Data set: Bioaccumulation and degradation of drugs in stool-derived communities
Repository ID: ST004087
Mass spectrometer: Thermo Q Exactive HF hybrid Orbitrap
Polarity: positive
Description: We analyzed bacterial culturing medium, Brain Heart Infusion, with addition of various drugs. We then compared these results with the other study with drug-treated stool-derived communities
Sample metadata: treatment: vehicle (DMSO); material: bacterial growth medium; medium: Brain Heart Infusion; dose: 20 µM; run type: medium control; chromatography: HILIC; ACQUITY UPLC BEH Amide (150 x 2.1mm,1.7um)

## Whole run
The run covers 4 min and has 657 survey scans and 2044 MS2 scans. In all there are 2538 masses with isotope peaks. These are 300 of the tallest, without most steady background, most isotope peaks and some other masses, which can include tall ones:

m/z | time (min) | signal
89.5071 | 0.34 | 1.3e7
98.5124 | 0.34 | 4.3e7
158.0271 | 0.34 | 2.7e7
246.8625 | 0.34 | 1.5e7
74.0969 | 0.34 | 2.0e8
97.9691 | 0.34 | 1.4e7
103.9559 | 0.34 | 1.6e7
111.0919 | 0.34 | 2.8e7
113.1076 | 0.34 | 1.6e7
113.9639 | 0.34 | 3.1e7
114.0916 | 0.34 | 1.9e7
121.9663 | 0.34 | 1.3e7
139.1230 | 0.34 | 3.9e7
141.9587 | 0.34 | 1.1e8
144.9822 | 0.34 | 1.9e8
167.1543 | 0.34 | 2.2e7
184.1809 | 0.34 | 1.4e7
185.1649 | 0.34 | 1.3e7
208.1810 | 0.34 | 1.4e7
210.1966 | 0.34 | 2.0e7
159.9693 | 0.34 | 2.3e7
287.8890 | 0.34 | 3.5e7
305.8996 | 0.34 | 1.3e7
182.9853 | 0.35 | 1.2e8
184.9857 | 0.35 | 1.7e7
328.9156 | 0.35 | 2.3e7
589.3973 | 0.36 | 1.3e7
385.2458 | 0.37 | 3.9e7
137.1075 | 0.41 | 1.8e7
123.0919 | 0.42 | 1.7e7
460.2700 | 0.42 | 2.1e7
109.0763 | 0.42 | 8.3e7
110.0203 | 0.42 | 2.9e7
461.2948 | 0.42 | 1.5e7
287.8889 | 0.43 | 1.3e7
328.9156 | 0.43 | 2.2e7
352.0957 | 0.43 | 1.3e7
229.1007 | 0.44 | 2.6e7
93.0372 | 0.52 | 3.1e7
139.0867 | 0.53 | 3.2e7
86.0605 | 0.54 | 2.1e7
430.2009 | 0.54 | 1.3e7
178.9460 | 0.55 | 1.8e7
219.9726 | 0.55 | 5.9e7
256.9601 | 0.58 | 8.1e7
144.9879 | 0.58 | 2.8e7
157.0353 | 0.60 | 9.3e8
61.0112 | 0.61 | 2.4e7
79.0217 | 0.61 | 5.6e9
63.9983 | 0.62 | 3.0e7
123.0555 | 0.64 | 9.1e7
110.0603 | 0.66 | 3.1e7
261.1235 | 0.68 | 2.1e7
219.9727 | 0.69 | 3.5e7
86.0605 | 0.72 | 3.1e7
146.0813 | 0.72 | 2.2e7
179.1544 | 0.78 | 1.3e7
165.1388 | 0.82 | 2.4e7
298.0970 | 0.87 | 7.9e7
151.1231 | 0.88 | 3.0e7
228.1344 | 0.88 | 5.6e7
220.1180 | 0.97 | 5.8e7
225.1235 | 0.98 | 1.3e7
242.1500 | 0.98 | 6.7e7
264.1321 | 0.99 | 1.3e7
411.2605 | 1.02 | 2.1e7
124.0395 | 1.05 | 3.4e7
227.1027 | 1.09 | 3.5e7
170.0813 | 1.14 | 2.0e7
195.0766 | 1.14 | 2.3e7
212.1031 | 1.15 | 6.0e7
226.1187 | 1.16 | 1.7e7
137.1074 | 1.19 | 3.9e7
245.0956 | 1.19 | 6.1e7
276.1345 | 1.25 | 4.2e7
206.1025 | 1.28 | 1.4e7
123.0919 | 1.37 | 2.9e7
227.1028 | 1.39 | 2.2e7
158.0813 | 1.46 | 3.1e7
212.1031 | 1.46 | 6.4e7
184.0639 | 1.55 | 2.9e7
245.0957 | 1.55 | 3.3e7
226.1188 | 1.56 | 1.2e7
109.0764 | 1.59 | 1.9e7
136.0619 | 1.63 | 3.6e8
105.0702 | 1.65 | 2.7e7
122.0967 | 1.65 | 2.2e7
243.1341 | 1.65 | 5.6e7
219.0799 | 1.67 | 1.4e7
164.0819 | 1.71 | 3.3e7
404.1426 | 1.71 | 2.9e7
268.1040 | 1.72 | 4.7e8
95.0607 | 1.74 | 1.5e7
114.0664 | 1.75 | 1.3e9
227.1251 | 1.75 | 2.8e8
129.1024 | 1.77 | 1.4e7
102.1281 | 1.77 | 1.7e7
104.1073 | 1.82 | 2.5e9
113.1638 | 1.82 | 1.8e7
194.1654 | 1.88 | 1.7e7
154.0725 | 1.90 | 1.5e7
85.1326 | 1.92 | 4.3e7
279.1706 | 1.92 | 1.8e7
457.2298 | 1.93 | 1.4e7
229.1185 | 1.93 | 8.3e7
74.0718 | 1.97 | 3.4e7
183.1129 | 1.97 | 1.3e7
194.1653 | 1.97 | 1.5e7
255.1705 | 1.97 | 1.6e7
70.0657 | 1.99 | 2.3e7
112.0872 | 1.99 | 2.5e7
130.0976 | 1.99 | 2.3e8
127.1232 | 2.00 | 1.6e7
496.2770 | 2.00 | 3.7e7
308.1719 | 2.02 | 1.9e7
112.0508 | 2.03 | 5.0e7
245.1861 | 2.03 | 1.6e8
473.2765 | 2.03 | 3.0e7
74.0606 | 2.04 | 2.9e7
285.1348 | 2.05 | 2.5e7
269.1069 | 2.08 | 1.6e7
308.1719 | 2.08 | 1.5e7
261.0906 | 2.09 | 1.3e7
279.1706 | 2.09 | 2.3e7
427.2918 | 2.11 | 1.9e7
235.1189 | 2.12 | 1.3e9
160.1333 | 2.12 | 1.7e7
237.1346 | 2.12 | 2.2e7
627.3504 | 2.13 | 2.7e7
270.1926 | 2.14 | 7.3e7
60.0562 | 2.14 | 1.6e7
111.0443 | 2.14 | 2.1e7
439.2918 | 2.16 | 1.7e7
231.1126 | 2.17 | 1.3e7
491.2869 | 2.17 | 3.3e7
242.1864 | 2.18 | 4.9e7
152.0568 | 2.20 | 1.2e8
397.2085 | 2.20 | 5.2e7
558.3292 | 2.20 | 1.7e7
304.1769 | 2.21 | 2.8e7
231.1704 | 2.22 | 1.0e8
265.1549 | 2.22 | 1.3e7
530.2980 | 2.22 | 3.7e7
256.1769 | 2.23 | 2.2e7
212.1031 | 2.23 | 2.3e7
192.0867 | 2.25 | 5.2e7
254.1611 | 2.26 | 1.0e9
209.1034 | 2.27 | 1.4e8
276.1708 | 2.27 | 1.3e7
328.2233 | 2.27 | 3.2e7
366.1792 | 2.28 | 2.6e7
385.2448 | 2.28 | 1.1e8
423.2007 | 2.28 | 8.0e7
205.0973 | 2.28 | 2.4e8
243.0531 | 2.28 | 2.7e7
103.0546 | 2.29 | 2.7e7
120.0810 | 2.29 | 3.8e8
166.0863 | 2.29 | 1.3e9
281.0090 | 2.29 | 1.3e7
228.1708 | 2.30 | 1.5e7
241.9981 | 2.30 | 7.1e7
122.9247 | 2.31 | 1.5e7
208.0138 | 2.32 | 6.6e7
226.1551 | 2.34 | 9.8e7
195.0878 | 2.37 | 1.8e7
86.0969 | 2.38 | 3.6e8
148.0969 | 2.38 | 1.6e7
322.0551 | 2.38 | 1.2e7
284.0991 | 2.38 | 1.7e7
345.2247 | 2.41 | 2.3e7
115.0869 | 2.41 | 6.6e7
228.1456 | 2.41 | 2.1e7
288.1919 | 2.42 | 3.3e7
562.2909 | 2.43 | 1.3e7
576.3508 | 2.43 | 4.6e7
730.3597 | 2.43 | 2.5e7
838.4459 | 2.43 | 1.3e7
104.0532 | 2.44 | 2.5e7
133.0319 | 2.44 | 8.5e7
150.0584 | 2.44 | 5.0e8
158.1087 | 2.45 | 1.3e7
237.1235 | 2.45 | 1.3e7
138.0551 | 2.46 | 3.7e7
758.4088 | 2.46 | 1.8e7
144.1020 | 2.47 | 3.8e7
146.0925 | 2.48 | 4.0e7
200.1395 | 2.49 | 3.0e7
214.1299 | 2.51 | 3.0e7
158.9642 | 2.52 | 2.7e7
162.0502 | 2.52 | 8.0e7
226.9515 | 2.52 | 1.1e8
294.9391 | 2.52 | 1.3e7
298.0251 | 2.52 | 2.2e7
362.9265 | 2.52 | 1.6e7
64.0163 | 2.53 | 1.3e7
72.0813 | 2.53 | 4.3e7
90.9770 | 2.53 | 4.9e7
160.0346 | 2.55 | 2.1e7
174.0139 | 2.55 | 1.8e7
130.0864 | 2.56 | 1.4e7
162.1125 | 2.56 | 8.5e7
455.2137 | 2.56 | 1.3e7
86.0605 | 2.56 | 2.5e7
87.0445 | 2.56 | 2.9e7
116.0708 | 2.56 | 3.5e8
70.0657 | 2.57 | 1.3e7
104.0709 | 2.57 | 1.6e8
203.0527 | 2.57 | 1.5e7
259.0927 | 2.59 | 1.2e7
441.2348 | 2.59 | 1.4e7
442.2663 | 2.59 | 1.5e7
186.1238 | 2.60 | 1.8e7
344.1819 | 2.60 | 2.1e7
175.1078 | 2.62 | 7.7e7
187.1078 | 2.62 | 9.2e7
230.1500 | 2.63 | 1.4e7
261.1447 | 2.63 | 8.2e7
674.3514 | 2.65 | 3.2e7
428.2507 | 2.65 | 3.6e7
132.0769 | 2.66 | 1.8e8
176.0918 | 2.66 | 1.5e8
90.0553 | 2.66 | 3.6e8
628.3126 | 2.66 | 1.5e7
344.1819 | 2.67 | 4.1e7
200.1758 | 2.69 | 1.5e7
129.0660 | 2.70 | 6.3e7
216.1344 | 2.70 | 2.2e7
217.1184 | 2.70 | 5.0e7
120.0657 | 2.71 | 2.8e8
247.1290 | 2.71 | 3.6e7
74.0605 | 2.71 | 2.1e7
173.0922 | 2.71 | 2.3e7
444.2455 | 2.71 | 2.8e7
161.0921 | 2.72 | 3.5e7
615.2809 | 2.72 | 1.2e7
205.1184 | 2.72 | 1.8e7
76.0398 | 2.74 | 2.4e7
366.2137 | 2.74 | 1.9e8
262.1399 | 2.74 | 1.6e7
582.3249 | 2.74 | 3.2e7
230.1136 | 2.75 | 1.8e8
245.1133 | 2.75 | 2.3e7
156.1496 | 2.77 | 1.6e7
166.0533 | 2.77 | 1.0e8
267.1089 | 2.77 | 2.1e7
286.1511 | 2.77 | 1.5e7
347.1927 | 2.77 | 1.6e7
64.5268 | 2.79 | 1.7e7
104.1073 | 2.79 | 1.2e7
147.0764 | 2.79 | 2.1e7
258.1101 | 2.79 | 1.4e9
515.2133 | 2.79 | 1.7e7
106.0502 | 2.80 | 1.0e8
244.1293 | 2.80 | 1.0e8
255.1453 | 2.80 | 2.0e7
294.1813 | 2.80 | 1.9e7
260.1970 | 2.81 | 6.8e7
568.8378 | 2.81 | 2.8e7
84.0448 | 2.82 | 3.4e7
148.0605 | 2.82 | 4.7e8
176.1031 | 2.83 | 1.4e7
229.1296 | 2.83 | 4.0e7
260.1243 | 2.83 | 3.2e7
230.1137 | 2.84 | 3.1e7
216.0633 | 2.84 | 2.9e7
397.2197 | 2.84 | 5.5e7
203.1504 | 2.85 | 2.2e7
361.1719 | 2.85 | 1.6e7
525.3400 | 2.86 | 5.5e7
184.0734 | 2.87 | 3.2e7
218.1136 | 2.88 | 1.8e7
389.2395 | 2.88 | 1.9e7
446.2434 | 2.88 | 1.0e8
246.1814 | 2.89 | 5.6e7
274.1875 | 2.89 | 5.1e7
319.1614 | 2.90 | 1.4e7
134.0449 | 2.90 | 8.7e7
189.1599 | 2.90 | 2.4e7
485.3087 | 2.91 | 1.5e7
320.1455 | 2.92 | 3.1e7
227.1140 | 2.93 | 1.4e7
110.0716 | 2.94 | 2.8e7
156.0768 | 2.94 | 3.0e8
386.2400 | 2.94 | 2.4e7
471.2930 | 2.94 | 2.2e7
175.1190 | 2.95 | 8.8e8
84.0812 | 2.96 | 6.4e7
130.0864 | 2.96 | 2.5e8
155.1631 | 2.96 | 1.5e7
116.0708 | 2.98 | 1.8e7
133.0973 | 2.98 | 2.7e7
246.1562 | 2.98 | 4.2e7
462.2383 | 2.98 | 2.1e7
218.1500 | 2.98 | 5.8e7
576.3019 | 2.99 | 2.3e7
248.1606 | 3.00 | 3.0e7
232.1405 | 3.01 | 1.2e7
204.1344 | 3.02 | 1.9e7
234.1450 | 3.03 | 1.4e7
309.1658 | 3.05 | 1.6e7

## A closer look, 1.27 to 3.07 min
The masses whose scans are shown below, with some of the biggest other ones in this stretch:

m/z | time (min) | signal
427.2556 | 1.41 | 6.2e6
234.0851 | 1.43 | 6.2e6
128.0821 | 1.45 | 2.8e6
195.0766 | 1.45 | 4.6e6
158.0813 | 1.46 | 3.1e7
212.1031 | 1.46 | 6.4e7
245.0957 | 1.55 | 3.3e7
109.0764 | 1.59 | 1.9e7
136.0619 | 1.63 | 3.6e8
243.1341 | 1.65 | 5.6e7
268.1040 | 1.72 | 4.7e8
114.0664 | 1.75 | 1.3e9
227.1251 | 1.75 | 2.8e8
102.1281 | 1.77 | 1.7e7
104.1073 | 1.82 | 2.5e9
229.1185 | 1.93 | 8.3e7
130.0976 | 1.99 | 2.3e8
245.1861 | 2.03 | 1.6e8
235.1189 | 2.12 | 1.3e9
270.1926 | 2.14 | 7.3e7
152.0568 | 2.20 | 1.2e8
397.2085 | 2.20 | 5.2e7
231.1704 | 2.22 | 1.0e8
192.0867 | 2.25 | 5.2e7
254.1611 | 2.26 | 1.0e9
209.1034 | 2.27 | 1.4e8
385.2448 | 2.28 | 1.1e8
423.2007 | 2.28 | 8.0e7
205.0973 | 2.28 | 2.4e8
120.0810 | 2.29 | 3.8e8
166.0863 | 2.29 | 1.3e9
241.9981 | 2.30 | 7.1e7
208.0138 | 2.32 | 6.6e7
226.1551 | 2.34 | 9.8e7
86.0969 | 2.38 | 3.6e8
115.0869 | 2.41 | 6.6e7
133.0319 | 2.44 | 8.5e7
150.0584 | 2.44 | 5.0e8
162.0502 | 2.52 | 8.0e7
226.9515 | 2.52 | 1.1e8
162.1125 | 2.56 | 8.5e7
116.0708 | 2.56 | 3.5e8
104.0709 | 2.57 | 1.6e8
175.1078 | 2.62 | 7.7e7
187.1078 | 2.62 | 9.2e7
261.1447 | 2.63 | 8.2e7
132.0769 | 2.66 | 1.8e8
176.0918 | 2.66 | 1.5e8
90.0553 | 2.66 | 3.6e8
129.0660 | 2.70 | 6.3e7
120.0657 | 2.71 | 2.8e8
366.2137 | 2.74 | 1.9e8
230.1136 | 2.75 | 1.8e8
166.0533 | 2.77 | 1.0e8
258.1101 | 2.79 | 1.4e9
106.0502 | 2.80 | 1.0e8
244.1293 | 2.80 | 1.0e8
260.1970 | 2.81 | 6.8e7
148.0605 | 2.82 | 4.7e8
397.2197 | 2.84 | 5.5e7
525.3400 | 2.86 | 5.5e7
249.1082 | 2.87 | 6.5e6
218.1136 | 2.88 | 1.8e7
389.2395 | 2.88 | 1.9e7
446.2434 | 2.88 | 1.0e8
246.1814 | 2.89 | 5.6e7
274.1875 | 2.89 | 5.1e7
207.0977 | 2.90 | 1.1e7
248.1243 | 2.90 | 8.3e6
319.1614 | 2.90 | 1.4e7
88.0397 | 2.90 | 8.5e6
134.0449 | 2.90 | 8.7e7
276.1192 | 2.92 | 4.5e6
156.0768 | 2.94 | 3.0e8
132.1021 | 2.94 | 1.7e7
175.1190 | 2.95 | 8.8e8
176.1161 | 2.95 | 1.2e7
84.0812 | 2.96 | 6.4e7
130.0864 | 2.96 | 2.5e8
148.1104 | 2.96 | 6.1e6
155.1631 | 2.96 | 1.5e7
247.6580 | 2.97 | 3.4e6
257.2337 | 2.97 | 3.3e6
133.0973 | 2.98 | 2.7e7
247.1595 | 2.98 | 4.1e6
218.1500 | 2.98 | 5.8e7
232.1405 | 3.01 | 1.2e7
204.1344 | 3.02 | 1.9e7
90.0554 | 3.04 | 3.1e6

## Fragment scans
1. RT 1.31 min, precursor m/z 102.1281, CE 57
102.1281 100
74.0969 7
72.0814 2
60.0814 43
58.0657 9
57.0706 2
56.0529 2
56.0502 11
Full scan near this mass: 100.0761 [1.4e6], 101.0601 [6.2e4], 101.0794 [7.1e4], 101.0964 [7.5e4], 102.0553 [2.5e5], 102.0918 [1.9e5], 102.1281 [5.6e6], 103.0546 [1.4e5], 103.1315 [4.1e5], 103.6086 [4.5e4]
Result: Ion formula C6H16N+; adduct and structure open.
Assigned peaks: 102.1281 = precursor | 74.0969 = C4H12N+ (loss of C2H4) | 72.0814 = C4H10N+ (loss of C2H6) | 60.0814 = C3H10N+ (loss of C3H6) | 58.0657 = C3H8N+ (loss of C3H8)

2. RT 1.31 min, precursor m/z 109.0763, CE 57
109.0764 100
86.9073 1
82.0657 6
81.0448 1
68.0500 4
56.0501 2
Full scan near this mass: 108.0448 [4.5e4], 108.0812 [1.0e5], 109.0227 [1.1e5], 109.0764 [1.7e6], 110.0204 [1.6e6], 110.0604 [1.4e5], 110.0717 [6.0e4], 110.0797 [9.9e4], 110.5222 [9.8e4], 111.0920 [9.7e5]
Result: Ion formula C6H9N2+; adduct and structure open.
Assigned peaks: 109.0764 = precursor | 82.0657 = C5H8N+ (loss of HCN) | 81.0448 = C4H5N2+ (loss of C2H4) | 68.0500 = C4H6N+ (loss of C2H3N) | 56.0501 = C3H6N+ (loss of C3H3N)

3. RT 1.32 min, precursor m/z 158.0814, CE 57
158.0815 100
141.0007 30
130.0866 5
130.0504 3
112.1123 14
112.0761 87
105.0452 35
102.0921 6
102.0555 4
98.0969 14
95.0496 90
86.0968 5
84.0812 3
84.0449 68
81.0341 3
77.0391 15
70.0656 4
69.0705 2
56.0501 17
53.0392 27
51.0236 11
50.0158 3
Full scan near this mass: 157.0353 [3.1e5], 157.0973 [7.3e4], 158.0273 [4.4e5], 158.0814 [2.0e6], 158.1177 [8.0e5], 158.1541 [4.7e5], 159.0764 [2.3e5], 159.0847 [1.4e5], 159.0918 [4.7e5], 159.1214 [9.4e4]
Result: Ion formula C7H12NO3+; adduct and structure open.
Assigned peaks: 158.0815 = precursor | 130.0866 = C6H12NO2+ (loss of CO) | 112.0761 = C6H10NO+ (loss of CH2O2) | 102.0921 = C5H12NO+ (loss of C2O2) | 102.0555 = C4H8NO2+ (loss of C3H4O) | 95.0496 = C6H7O+ (loss of CH5NO2) | 86.0968 = C5H12N+ (loss of C2O3) | 84.0449 = C4H6NO+ (loss of C3H6O2) | 77.0391 = C6H5+ | 70.0656 = C4H8N+ (loss of C3H4O3) | 56.0501 = C3H6N+ (loss of C4H6O3) | 53.0392 = C4H5+ (loss of C3H7NO3) | 51.0236 = C4H3+ (loss of C3H9NO3)

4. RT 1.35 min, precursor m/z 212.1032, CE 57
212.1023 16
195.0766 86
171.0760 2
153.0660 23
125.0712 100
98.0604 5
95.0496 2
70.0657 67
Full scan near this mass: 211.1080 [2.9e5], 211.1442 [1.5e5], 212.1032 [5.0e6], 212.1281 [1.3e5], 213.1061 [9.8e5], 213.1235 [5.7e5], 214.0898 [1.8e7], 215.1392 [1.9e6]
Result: Ion formula C9H14N3O3+; adduct and structure open. Likely class: Carboxylic acids and derivatives. Possibly formed in the source.
Assigned peaks: 212.1023 = precursor | 195.0766 = C9H11N2O3+ (loss of NH3) | 153.0660 = C7H9N2O2+ (loss of C2H5NO) | 125.0712 = C6H9N2O+ (loss of C3H5NO2) | 98.0604 = C5H8NO+ (loss of C4H6N2O2) | 70.0657 = C4H8N+ (loss of C5H6N2O3)

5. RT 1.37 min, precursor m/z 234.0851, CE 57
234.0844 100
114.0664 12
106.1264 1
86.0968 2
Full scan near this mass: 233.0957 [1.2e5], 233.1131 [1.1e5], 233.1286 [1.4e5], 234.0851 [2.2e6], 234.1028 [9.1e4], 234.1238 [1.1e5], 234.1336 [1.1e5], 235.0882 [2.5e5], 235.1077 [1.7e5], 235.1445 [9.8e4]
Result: Comes out with scan 4, and the two masses fit one molecule, C9H13N3O3, as [M+H]+ there and [M+Na]+ here. So this ion is probably C9H13N3NaO3+.
Assigned peaks: 234.0844 = precursor | 114.0664 = C4H8N3O+ (loss of C5H5NaO2) | 86.0968 = C5H12N+ (loss of C4HN2NaO3)

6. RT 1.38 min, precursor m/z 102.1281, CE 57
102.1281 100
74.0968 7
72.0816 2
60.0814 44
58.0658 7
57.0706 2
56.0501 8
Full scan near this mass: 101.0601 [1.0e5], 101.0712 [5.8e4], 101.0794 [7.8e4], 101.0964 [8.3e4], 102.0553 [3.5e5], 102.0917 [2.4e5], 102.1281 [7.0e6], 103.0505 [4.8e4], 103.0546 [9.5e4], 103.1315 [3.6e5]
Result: Ion formula C6H16N+; adduct and structure open.
Assigned peaks: 102.1281 = precursor | 74.0968 = C4H12N+ (loss of C2H4) | 72.0816 = C4H10N+ (loss of C2H6) | 60.0814 = C3H10N+ (loss of C3H6) | 58.0658 = C3H8N+ (loss of C3H8) | 57.0706 = C4H9+ (loss of C2H7N)

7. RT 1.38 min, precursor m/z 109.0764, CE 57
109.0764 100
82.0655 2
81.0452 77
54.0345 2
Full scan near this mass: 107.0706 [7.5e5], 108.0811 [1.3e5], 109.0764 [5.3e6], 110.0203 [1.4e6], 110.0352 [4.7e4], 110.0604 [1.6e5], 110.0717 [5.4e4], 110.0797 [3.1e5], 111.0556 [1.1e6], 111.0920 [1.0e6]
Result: Ion formula C6H9N2+; adduct and structure open.
Assigned peaks: 109.0764 = precursor | 81.0452 = C4H5N2+ (loss of C2H4)

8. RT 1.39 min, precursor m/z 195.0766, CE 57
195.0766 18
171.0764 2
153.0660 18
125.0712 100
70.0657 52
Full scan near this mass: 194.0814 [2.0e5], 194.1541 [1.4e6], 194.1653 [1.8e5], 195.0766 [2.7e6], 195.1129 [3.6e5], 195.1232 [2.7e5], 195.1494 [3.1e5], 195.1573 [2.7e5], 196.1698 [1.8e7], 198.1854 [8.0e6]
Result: Appears at about the same time as scan 4, and the two masses fit one molecule, C9H13N3O3, as [M+H]+ there and [M+H-NH3]+ here. So this ion is probably C9H11N2O3+.
Assigned peaks: 195.0766 = precursor | 153.0660 = C7H9N2O2+ (loss of C2H2O) | 125.0712 = C6H9N2O+ (loss of C3H2O2) | 70.0657 = C4H8N+ (loss of C5H3NO3)

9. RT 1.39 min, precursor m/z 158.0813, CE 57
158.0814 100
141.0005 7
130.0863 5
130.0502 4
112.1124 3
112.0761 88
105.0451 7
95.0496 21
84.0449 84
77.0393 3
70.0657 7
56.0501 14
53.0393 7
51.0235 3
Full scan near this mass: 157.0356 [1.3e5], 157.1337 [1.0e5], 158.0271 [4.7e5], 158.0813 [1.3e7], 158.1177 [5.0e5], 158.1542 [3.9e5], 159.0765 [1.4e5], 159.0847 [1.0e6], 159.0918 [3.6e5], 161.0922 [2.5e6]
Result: Ion formula C7H12NO3+; adduct and structure open.
Assigned peaks: 158.0814 = precursor | 130.0863 = C6H12NO2+ (loss of CO) | 112.0761 = C6H10NO+ (loss of CH2O2) | 95.0496 = C6H7O+ (loss of CH5NO2) | 84.0449 = C4H6NO+ (loss of C3H6O2) | 70.0657 = C4H8N+ (loss of C3H4O3) | 56.0501 = C3H6N+ (loss of C4H6O3) | 53.0393 = C4H5+ (loss of C3H7NO3)

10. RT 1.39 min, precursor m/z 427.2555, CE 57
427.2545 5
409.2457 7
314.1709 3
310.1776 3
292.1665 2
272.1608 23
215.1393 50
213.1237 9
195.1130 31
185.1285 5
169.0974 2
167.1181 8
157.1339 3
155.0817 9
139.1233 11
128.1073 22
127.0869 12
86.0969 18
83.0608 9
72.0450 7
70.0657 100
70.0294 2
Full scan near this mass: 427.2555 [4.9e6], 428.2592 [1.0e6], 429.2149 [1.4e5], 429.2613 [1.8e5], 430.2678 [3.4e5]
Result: Ion C20H35N4O6+, likely [M+H]+ of C20H34N4O6; structure open. Likely class: Polypeptides.
Assigned peaks: 427.2545 = precursor | 409.2457 = C20H33N4O5+ (loss of H2O) | 272.1608 = C12H22N3O4+ (loss of C8H13NO2) | 215.1393 = C10H19N2O3+ | 213.1237 = C10H17N2O3+ | 195.1130 = C10H15N2O2+ | 185.1285 = C9H17N2O2+ | 167.1181 = C9H15N2O+ | 155.0817 = C7H11N2O2+ | 139.1233 = C8H15N2+ | 128.1073 = C7H14NO+ | 127.0869 = C6H11N2O+ | 86.0969 = C5H12N+ | 83.0608 = C4H7N2+ | 72.0450 = C3H6NO+ | 70.0657 = C4H8N+
Candidates for C20H34N4O6 [M+H]+, with the chance of each: CC(=O)NC(CC(C)C)C(=O)NCC(=O)N1CCCC1C(=O)NC(C(=O)O)C(C)C (in silico) 12% | other 88%

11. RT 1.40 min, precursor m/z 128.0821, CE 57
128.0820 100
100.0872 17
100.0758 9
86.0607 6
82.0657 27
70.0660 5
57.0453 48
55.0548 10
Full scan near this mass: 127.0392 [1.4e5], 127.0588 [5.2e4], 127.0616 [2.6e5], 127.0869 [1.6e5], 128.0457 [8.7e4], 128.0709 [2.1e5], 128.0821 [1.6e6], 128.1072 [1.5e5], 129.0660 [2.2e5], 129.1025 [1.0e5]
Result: Ion formula C5H10N3O+; adduct and structure open.
Assigned peaks: 128.0820 = precursor | 100.0872 = C4H10N3+ (loss of CO) | 86.0607 = C4H8NO+ (loss of CH2N2) | 70.0660 = C4H8N+ (loss of CH2N2O) | 57.0453 = C2H5N2+ (loss of C3H5NO) | 55.0548 = C4H7+ (loss of CH3N3O)
Candidates for C5H9N3O [M+H]+, with the chance of each: 2-imino-1,5-dimethylimidazolidin-4-one, CC1C(=O)NC(=N)N1C 7% | 2-imino-1,3-dimethylimidazolidin-4-one, CN1CC(=O)N(C)C1=N 6% | 5-methyl-2-methyliminoimidazolidin-4-one, CN=C1NC(=O)C(C)N1 5% | other 82%

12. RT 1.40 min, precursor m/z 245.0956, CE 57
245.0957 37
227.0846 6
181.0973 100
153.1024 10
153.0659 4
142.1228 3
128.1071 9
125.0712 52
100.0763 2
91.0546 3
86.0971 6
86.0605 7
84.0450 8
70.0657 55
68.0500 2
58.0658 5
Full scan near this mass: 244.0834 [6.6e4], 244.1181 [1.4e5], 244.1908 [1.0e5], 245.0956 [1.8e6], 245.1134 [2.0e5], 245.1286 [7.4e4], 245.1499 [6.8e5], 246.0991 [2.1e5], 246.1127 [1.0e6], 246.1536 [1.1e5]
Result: Ion C10H17N2O3S+, likely [M+H]+ of C10H16N2O3S; structure open.
Assigned peaks: 245.0957 = precursor | 227.0846 = C10H15N2O2S+ (loss of H2O) | 181.0973 = C9H13N2O2+ (loss of CH4OS) | 153.1024 = C8H13N2O+ (loss of C2H4O2S) | 153.0659 = C7H9N2O2+ (loss of C3H8OS) | 128.1071 = C7H14NO+ (loss of C3H3NO2S) | 125.0712 = C6H9N2O+ (loss of C4H8O2S) | 86.0971 = C5H12N+ (loss of C5H5NO3S) | 86.0605 = C4H8NO+ (loss of C6H9NO2S) | 84.0450 = C4H6NO+ (loss of C6H11NO2S) | 70.0657 = C4H8N+ (loss of C6H9NO3S) | 58.0658 = C3H8N+ (loss of C7H9NO3S)
Candidates for C10H16N2O3S [M+H]+, with the chance of each: Cyclo(L-Pro-OMet), C[S+]([O-])CCC1NC(=O)C2CCCN2C1=O 49% | other 51%

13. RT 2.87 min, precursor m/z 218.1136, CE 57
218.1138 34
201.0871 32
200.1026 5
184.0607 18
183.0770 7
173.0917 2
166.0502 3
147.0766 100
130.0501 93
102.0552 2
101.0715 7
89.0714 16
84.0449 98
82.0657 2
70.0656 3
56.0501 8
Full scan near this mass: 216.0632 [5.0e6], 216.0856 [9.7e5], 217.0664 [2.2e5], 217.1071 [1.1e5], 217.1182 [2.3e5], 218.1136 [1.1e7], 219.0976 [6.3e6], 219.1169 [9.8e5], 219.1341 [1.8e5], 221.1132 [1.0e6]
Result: [M+H]+ of C8H15N3O4; a weak lead is Alanyl-l-glutamine, CC(N)C(=O)NC(CCC(N)=O)C(=O)O or something close to it. Likely class: Carboxylic acids and derivatives.
Assigned peaks: 218.1138 = precursor | 201.0871 = C8H13N2O4+ (loss of NH3) | 200.1026 = C8H14N3O3+ (loss of H2O) | 183.0770 = C8H11N2O3+ (loss of H2O + NH3) | 147.0766 = C5H11N2O3+ (loss of C3H5NO) | 130.0501 = C5H8NO3+ (loss of C3H8N2O) | 101.0715 = C4H9N2O+ (loss of C4H7NO3) | 89.0714 = C3H9N2O+ (loss of C5H7NO3) | 84.0449 = C4H6NO+ (loss of C4H10N2O3) | 56.0501 = C3H6N+ (loss of C5H10N2O4)

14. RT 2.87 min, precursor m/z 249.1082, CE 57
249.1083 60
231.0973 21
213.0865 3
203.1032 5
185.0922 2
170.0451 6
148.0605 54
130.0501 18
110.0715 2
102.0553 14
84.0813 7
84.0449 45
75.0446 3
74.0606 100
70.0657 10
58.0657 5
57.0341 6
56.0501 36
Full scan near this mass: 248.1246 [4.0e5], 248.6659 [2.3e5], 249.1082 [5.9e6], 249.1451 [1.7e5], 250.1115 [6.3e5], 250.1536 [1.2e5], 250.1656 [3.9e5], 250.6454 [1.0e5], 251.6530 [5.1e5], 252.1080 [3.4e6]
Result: Likely Thr-Glu, CC(O)C(N)C(=O)NC(CCC(=O)O)C(=O)O or a close isomer (C9H16N2O6, [M+H]+).
Assigned peaks: 249.1083 = precursor | 231.0973 = C9H15N2O5+ (loss of H2O) | 203.1032 = C8H15N2O4+ (loss of CH2O2) | 170.0451 = C7H8NO4+ | 148.0605 = C5H10NO4+ (loss of C4H7NO2) | 130.0501 = C5H8NO3+ (loss of C4H9NO3) | 102.0553 = C4H8NO2+ (loss of C5H9NO4) | 84.0813 = C5H10N+ (loss of C4H7NO6) | 84.0449 = C4H6NO+ (loss of C5H11NO5) | 74.0606 = C3H8NO+ (loss of C6H9NO5) | 70.0657 = C4H8N+ (loss of C5H9NO6) | 58.0657 = C3H8N+ (loss of C6H9NO6) | 57.0341 = C3H5O+ (loss of C6H12N2O5) | 56.0501 = C3H6N+ (loss of C6H11NO6)

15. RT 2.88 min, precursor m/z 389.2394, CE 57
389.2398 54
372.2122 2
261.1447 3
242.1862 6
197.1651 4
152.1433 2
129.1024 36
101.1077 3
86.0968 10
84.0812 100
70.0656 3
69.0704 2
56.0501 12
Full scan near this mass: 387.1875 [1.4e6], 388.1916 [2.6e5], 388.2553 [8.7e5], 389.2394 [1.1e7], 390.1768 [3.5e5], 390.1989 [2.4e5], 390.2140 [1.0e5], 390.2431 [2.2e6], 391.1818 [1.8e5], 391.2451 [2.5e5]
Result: [M+H]+ of C17H32N4O6; a weak lead is Lys-Ile-Glu, CCC(C)C(NC(=O)C(N)CCCCN)C(=O)NC(CCC(=O)O)C(=O)O or something close to it.
Assigned peaks: 389.2398 = precursor | 242.1862 = C12H24N3O2+ (loss of C5H9NO4) | 197.1651 = C11H21N2O+ (loss of C6H12N2O5) | 129.1024 = C6H13N2O+ | 86.0968 = C5H12N+ | 84.0812 = C5H10N+ | 56.0501 = C3H6N+
Candidates for C17H32N4O6 [M+H]+, with the chance of each: Lys-Ile-Glu, CCC(C)C(NC(=O)C(N)CCCCN)C(=O)NC(CCC(=O)O)C(=O)O 30% | Lys-Leu-Glu, CC(C)CC(NC(=O)C(N)CCCCN)C(=O)NC(CCC(=O)O)C(=O)O 11% | other 59%

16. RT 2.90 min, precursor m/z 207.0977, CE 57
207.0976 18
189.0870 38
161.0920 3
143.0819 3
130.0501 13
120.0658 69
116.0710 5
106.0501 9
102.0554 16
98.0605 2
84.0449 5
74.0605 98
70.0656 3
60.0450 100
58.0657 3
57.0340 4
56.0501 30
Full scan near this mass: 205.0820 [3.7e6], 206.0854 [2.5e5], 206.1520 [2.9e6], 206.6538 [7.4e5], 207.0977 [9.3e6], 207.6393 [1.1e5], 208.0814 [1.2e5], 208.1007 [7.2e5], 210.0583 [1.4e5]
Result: Likely Serinylthreonine, CC(O)C(NC(=O)C(N)CO)C(=O)O or a close isomer (C7H14N2O5, [M+H]+).
Assigned peaks: 207.0976 = precursor | 189.0870 = C7H13N2O4+ (loss of H2O) | 130.0501 = C5H8NO3+ (loss of C2H7NO2) | 120.0658 = C4H10NO3+ (loss of C3H5NO2) | 116.0710 = C5H10NO2+ (loss of C2H5NO3) | 106.0501 = C3H8NO3+ (loss of C4H7NO2) | 102.0554 = C4H8NO2+ (loss of C3H7NO3) | 84.0449 = C4H6NO+ (loss of C3H9NO4) | 74.0605 = C3H8NO+ (loss of C4H7NO4) | 60.0450 = C2H6NO+ (loss of C5H9NO4) | 57.0340 = C3H5O+ (loss of C4H10N2O4) | 56.0501 = C3H6N+ (loss of C4H9NO5)

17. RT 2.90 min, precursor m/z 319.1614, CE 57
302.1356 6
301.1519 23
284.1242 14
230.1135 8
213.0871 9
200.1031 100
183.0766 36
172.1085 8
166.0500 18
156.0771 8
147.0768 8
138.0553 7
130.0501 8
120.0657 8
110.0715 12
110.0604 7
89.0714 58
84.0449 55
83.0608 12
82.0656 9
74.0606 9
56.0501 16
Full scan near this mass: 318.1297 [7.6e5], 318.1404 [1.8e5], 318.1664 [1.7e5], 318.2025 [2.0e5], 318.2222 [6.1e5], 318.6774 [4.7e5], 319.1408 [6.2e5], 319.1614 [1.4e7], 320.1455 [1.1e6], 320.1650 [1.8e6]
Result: [M+H]+ of C12H22N4O6; a weak lead is Ala-Gln-Thr, CC(N)C(=O)NC(CCC(N)=O)C(=O)NC(C(=O)O)C(C)O or something close to it.
Assigned peaks: 302.1356 = C12H20N3O6+ (loss of NH3) | 301.1519 = C12H21N4O5+ (loss of H2O) | 284.1242 = C12H18N3O5+ (loss of H2O + NH3) | 230.1135 = C9H16N3O4+ (loss of C3H7NO2) | 213.0871 = C9H13N2O4+ (loss of C3H10N2O2) | 200.1031 = C8H14N3O3+ (loss of C4H9NO3) | 183.0766 = C8H11N2O3+ (loss of C4H12N2O3) | 172.1085 = C7H14N3O2+ (loss of C5H9NO4) | 166.0500 = C8H8NO3+ | 156.0771 = C6H10N3O2+ (loss of C6H13NO4) | 147.0768 = C5H11N2O3+ (loss of C7H12N2O3) | 138.0553 = C7H8NO2+ (loss of C5H15N3O4) | 130.0501 = C5H8NO3+ (loss of C7H15N3O3) | 120.0657 = C4H10NO3+ (loss of C8H13N3O3) | 110.0715 = C5H8N3+ | 110.0604 = C6H8NO+ | 89.0714 = C3H9N2O+ | 84.0449 = C4H6NO+ | 83.0608 = C4H7N2+ | 82.0656 = C5H8N+ | 74.0606 = C3H8NO+ | 56.0501 = C3H6N+
Candidates for C12H22N4O6 [M+H]+, with the chance of each: Ala-Gln-Thr, CC(N)C(=O)NC(CCC(N)=O)C(=O)NC(C(=O)O)C(C)O 37% | other 63%

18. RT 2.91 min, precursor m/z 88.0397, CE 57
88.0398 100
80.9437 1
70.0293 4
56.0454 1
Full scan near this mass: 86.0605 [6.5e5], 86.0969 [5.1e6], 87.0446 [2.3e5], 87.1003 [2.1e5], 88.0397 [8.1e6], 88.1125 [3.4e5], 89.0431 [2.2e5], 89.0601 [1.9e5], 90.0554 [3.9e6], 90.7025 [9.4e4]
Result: Ion C3H6NO2+, likely [M+H]+ of C3H5NO2; structure open.
Assigned peaks: 88.0398 = precursor | 70.0293 = C3H4NO+ (loss of H2O)
Candidates for C3H5NO2 [M+H]+, with the chance of each: Dehydroalanine, C=C(N)C(=O)O 34% | 4-aminooxetan-2-one, NC1CC(=O)O1 11% | 4-amino-2-oxabicyclo[1.1.0]butan-4-ol, NC1(O)C2OC21 5% | aziridine-1-carboxylic acid, O=C(O)N1CC1 4% | other 46%

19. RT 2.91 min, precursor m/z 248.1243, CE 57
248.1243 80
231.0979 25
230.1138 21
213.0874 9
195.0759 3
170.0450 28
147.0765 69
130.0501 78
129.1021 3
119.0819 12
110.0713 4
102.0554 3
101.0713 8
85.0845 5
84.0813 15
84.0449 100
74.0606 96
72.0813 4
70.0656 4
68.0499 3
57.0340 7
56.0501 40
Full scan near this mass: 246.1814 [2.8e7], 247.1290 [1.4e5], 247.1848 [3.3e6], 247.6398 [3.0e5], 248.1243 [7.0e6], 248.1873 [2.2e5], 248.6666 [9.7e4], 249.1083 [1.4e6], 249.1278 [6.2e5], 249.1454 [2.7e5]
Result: [M+H]+ of C9H17N3O5; a weak lead is H-thr-gln-oh, CC(O)C(N)C(=O)NC(CCC(N)=O)C(=O)O or something close to it. Likely class: Carboxylic acids and derivatives.
Assigned peaks: 248.1243 = precursor | 231.0979 = C9H15N2O5+ (loss of NH3) | 230.1138 = C9H16N3O4+ (loss of H2O) | 213.0874 = C9H13N2O4+ (loss of H2O + NH3) | 170.0450 = C7H8NO4+ | 147.0765 = C5H11N2O3+ (loss of C4H7NO2) | 130.0501 = C5H8NO3+ (loss of C4H10N2O2) | 119.0819 = C4H11N2O2+ (loss of C5H7NO3) | 101.0713 = C4H9N2O+ (loss of C5H9NO4) | 84.0813 = C5H10N+ (loss of C4H8N2O5) | 84.0449 = C4H6NO+ (loss of C5H12N2O4) | 74.0606 = C3H8NO+ (loss of C6H10N2O4) | 72.0813 = C4H10N+ (loss of C5H8N2O5) | 70.0656 = C4H8N+ (loss of C5H10N2O5) | 57.0340 = C3H5O+ (loss of C6H13N3O4) | 56.0501 = C3H6N+ (loss of C6H12N2O5)

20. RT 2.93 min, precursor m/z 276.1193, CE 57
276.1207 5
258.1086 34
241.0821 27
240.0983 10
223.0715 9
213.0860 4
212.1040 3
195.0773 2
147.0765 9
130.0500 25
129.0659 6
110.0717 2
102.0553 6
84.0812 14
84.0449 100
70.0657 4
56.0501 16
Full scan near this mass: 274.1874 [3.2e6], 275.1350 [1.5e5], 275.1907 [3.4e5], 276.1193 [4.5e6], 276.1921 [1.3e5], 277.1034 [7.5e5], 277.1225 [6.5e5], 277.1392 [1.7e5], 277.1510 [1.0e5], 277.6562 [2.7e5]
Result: Ion C10H18N3O6+, likely [M+H]+ of C10H17N3O6; structure open.
Assigned peaks: 276.1207 = precursor | 258.1086 = C10H16N3O5+ (loss of H2O) | 241.0821 = C10H13N2O5+ (loss of H2O + NH3) | 240.0983 = C10H14N3O4+ (loss of 2 H2O) | 223.0715 = C10H11N2O4+ (loss of 2 H2O + NH3) | 147.0765 = C5H11N2O3+ (loss of C5H7NO3) | 130.0500 = C5H8NO3+ (loss of C5H10N2O3) | 129.0659 = C5H9N2O2+ (loss of C5H9NO4) | 102.0553 = C4H8NO2+ (loss of C6H10N2O4) | 84.0812 = C5H10N+ (loss of C5H8N2O6) | 84.0449 = C4H6NO+ (loss of C6H12N2O5) | 70.0657 = C4H8N+ | 56.0501 = C3H6N+
Candidates for C10H17N3O6 [M+H]+, with the chance of each: Gln-Glu, NC(=O)CCC(N)C(=O)NC(CCC(=O)O)C(=O)O 7% | Glu-Gln, NC(=O)CCC(NC(=O)C(N)CCC(=O)O)C(=O)O 7% | gamma-Glutamylglutamine, NC(=O)CCC(NC(=O)CCC(N)C(=O)O)C(=O)O 6% | other 80%

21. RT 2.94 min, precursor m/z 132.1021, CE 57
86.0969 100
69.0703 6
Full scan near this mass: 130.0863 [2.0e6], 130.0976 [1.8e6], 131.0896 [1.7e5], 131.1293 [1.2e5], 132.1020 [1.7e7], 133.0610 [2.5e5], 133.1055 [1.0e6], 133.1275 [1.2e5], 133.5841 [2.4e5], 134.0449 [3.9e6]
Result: Ion C6H14NO2+, likely [M+H]+ of C6H13NO2; structure open. Likely class: Carboxylic acids and derivatives.
Assigned peaks: 86.0969 = C5H12N+ (loss of CH2O2) | 69.0703 = C5H9+ (loss of CH5NO2)
Candidates for C6H13NO2 [M+H]+, with the chance of each: Leucine, CC(C)CC(N)C(=O)O 34% | Isoleucine, CCC(C)C(N)C(=O)O 10% | Norleucine, CCCCC(N)C(=O)O 4% | other 52%

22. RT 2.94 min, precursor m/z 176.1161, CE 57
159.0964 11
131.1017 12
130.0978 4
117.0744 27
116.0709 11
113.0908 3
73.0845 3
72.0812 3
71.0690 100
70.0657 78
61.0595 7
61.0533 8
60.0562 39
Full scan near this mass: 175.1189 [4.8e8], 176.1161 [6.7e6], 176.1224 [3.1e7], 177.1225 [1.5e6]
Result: By mass alone: 116.0709 C5H10NO2+, 70.0657 C4H8N+. No confident formula. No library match. The spectrum may be mixed.

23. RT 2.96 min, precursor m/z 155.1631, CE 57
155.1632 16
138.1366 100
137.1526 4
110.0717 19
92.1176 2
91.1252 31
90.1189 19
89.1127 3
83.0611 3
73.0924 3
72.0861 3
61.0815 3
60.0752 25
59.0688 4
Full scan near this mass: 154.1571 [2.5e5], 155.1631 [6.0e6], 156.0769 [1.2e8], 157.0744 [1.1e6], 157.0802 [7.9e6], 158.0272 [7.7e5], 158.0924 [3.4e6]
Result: Neutral losses: NH3 to 138.1366. No confident formula. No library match.

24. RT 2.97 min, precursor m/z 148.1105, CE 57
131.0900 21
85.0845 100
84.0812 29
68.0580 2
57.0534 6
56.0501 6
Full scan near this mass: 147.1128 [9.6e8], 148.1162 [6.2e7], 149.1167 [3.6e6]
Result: By mass alone: 84.0812 C5H10N+, 56.0501 C3H6N+. No confident formula. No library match. The spectrum may be mixed.

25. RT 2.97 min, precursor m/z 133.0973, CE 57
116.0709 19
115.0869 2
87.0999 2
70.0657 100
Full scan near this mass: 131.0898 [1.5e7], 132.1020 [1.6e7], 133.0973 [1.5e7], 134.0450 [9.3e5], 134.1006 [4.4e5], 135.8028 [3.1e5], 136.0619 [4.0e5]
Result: [M+H]+ of C5H12N2O2, probably Ornithine, NCCCC(N)C(=O)O. Likely class: Carboxylic acids and derivatives.
Assigned peaks: 116.0709 = C5H10NO2+ (loss of NH3) | 70.0657 = C4H8N+ (loss of CH5NO2)
Candidates for C5H12N2O2 [M+H]+, with the chance of each: Ornithine, NCCCC(N)C(=O)O 83% | other 17%

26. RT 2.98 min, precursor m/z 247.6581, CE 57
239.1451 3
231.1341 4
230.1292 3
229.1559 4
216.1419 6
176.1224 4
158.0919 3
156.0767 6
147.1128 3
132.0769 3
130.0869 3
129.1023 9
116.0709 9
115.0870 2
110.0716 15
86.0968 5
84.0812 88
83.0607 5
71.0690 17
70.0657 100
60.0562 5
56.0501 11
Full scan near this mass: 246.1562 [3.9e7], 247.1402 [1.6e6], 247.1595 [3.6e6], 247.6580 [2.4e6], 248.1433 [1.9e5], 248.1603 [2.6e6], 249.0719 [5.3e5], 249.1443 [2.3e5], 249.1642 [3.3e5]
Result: No confident formula. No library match. The spectrum may be mixed.

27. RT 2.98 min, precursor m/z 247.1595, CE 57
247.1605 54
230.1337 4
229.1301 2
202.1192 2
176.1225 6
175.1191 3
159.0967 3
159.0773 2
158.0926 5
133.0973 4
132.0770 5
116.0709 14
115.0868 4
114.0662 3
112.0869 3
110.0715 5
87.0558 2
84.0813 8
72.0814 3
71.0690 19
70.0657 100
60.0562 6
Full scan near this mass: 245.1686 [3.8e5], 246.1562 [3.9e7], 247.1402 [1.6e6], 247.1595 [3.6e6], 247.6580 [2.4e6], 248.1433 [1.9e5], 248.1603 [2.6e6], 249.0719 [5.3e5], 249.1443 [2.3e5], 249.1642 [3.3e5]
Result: Ion C9H20N5O3+, likely [M+H]+ of C9H19N5O3; structure open. Likely class: Carboxylic acids and derivatives. The selected precursor is its M+1 isotope peak. The spectrum may be mixed.

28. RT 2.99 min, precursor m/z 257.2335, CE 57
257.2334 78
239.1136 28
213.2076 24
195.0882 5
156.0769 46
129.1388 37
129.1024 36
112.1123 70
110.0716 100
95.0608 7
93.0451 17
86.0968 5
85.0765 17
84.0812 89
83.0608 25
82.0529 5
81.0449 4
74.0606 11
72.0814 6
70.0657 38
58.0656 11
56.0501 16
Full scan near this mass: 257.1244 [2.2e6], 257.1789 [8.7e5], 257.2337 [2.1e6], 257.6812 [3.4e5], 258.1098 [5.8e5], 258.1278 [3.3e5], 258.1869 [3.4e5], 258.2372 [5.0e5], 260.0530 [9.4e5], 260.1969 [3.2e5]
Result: By mass alone: 129.1388 C7H17N2+, 129.1024 C6H13N2O+, 112.1123 C7H14N+, 86.0968 C5H12N+, 85.0765 C4H9N2+, 84.0812 C5H10N+, 83.0608 C4H7N2+, 74.0606 C3H8NO+, 72.0814 C4H10N+, 70.0657 C4H8N+, 58.0656 C3H8N+, 56.0501 C3H6N+. Tentative formulas, best first: C13H29N4O+ 0.34. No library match. The spectrum may be mixed.

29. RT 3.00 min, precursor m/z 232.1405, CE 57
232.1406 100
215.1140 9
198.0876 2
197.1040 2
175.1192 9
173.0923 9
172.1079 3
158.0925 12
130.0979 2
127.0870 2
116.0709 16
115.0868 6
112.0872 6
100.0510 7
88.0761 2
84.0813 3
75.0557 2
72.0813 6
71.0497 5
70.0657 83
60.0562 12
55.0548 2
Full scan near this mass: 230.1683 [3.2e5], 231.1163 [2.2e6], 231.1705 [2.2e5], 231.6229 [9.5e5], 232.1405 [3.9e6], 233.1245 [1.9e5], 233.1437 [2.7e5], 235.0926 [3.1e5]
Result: [M+H]+ of C8H17N5O3; a weak lead is Gly-Arg, N=C(N)NCCCC(NC(=O)CN)C(=O)O or something close to it. Likely class: Carboxylic acids and derivatives.
Assigned peaks: 232.1406 = precursor | 215.1140 = C8H15N4O3+ (loss of NH3) | 175.1192 = C6H15N4O2+ (loss of C2H3NO) | 173.0923 = C7H13N2O3+ (loss of CH5N3) | 158.0925 = C6H12N3O2+ (loss of C2H6N2O) | 116.0709 = C5H10NO2+ (loss of C3H8N4O) | 115.0868 = C5H11N2O+ (loss of C3H7N3O2) | 112.0872 = C5H10N3+ (loss of C3H8N2O3) | 100.0510 = C3H6N3O+ (loss of C5H12N2O2) | 72.0813 = C4H10N+ (loss of C4H8N4O3) | 71.0497 = C4H7O+ (loss of C4H11N5O2) | 70.0657 = C4H8N+ (loss of C4H10N4O3)

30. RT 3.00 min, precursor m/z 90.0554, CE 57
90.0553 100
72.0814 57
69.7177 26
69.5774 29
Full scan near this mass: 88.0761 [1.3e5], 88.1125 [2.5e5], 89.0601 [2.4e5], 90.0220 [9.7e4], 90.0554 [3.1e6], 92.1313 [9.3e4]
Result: Ion formula C3H8NO2+; adduct and structure open. This scan alone may not settle the call.

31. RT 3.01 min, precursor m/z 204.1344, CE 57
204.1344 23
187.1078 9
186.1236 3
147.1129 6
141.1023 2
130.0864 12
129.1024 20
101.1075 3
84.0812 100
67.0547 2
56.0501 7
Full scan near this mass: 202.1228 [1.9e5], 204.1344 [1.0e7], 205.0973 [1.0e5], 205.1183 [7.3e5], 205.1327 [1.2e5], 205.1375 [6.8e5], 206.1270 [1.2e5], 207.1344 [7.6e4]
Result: [M+H]+ of C8H17N3O3; a weak lead is GK dipeptide, NCCCCC(NC(=O)CN)C(=O)O or something close to it. Likely class: Carboxylic acids and derivatives.
Assigned peaks: 204.1344 = precursor | 187.1078 = C8H15N2O3+ (loss of NH3) | 147.1129 = C6H15N2O2+ (loss of C2H3NO) | 130.0864 = C6H12NO2+ (loss of C2H6N2O) | 129.1024 = C6H13N2O+ (loss of C2H5NO2) | 84.0812 = C5H10N+ (loss of C3H8N2O3) | 56.0501 = C3H6N+ (loss of C5H12N2O3)

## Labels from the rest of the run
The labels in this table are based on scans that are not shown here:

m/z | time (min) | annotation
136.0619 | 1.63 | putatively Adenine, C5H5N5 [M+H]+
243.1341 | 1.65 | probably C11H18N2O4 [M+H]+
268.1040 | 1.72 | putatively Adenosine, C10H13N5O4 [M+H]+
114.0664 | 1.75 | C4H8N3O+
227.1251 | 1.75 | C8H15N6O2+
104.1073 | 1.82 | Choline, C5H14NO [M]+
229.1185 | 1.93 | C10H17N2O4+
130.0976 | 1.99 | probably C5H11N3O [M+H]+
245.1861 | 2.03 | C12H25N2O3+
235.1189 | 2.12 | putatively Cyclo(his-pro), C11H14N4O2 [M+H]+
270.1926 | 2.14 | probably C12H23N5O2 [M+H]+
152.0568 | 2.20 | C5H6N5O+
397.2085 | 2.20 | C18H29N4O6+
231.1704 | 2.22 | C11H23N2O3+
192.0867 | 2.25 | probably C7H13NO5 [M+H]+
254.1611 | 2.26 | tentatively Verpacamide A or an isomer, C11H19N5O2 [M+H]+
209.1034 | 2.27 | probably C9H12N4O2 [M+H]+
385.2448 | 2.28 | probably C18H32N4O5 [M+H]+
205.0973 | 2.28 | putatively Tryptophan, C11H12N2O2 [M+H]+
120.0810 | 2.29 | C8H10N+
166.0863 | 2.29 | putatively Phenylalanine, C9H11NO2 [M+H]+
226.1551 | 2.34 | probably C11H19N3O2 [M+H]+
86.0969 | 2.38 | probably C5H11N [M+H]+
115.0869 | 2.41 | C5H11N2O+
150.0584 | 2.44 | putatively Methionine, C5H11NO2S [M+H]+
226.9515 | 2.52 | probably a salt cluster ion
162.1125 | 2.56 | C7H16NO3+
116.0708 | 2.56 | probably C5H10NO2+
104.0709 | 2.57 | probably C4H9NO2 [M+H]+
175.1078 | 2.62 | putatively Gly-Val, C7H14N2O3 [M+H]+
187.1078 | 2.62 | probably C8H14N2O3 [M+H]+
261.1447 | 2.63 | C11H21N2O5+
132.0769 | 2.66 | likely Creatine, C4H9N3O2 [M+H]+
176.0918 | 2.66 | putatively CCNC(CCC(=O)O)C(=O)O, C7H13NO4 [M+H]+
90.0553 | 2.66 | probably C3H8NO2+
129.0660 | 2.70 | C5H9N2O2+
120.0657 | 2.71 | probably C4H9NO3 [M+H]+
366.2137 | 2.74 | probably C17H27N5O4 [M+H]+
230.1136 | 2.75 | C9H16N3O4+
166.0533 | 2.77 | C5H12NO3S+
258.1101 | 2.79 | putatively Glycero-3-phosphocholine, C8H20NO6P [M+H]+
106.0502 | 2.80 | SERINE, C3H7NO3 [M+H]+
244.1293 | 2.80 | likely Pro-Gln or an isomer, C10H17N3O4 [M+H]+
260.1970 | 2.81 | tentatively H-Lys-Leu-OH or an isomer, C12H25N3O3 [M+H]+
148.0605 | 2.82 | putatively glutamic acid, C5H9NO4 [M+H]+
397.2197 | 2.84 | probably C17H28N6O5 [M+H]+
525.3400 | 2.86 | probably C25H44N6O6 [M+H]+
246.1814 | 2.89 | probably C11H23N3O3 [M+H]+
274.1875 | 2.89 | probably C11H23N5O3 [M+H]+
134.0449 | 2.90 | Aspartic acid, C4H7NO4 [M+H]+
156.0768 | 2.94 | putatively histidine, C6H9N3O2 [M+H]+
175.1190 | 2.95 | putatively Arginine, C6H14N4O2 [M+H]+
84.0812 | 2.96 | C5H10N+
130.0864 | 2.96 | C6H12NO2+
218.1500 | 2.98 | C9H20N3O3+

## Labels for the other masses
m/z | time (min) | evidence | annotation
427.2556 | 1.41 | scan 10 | probably C20H34N4O6 [M+H]+
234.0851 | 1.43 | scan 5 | probably C9H13N3O3 [M+Na]+
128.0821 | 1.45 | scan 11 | C5H10N3O+
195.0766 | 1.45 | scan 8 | C9H11N2O3+
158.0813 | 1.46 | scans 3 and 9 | C7H12NO3+
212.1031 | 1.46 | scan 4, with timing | probably [M+H]+ of the molecule that gives 234.0851 (C9H13N3O3)
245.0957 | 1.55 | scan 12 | probably C10H16N2O3S [M+H]+
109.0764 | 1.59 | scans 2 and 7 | C6H9N2+
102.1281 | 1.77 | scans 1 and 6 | C6H16N+
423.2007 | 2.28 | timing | probably [M+K]+ of the molecule that gives 385.2448 (C18H32N4O5)
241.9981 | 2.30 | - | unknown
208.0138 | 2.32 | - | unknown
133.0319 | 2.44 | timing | probably [M+H-NH3]+ of the molecule that gives 150.0584 (putatively Methionine)
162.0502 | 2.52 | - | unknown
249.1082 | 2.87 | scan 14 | likely Thr-Glu or an isomer, C9H16N2O6 [M+H]+
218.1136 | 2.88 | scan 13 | tentatively Alanyl-l-glutamine or an isomer, C8H15N3O4 [M+H]+
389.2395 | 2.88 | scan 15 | tentatively Lys-Ile-Glu or an isomer, C17H32N4O6 [M+H]+
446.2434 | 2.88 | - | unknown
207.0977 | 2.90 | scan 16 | likely Serinylthreonine or an isomer, C7H14N2O5 [M+H]+
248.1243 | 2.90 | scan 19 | tentatively H-thr-gln-oh or an isomer, C9H17N3O5 [M+H]+
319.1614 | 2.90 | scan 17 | tentatively Ala-Gln-Thr or an isomer, C12H22N4O6 [M+H]+
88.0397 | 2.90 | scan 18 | probably C3H5NO2 [M+H]+
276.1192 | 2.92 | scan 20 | probably C10H17N3O6 [M+H]+
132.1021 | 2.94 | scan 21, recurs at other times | probably C6H13NO2 [M+H]+ (perhaps background, or a peak's tail)
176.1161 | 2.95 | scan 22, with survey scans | probably an isotope peak of 175.1190
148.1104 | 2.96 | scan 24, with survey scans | probably an isotope peak of 147.1128
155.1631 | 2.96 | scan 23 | unknown
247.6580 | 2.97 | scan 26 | unknown
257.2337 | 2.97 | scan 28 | unknown
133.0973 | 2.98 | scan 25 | likely Ornithine, C5H12N2O2 [M+H]+
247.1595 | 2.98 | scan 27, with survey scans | probably an isotope peak of 246.1562
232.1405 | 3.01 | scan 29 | tentatively Gly-Arg or an isomer, C8H17N5O3 [M+H]+
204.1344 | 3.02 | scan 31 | tentatively GK dipeptide or an isomer, C8H17N3O3 [M+H]+
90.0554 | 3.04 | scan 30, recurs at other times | probably C3H8NO2+ (perhaps background, or a peak's tail)

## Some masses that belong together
- At 1.43 min, 2 masses probably come from one molecule, C9H13N3O3: 234.0851 [M+Na]+ and 212.1031 [M+H]+.
- At 2.28 min, 2 masses probably come from one molecule, C18H32N4O5: 385.2448 [M+H]+ and 423.2007 [M+K]+.
- At 2.44 min, 2 masses probably come from one molecule, putatively Methionine (C5H11NO2S): 150.0584 [M+H]+ and 133.0319 [M+H-NH3]+.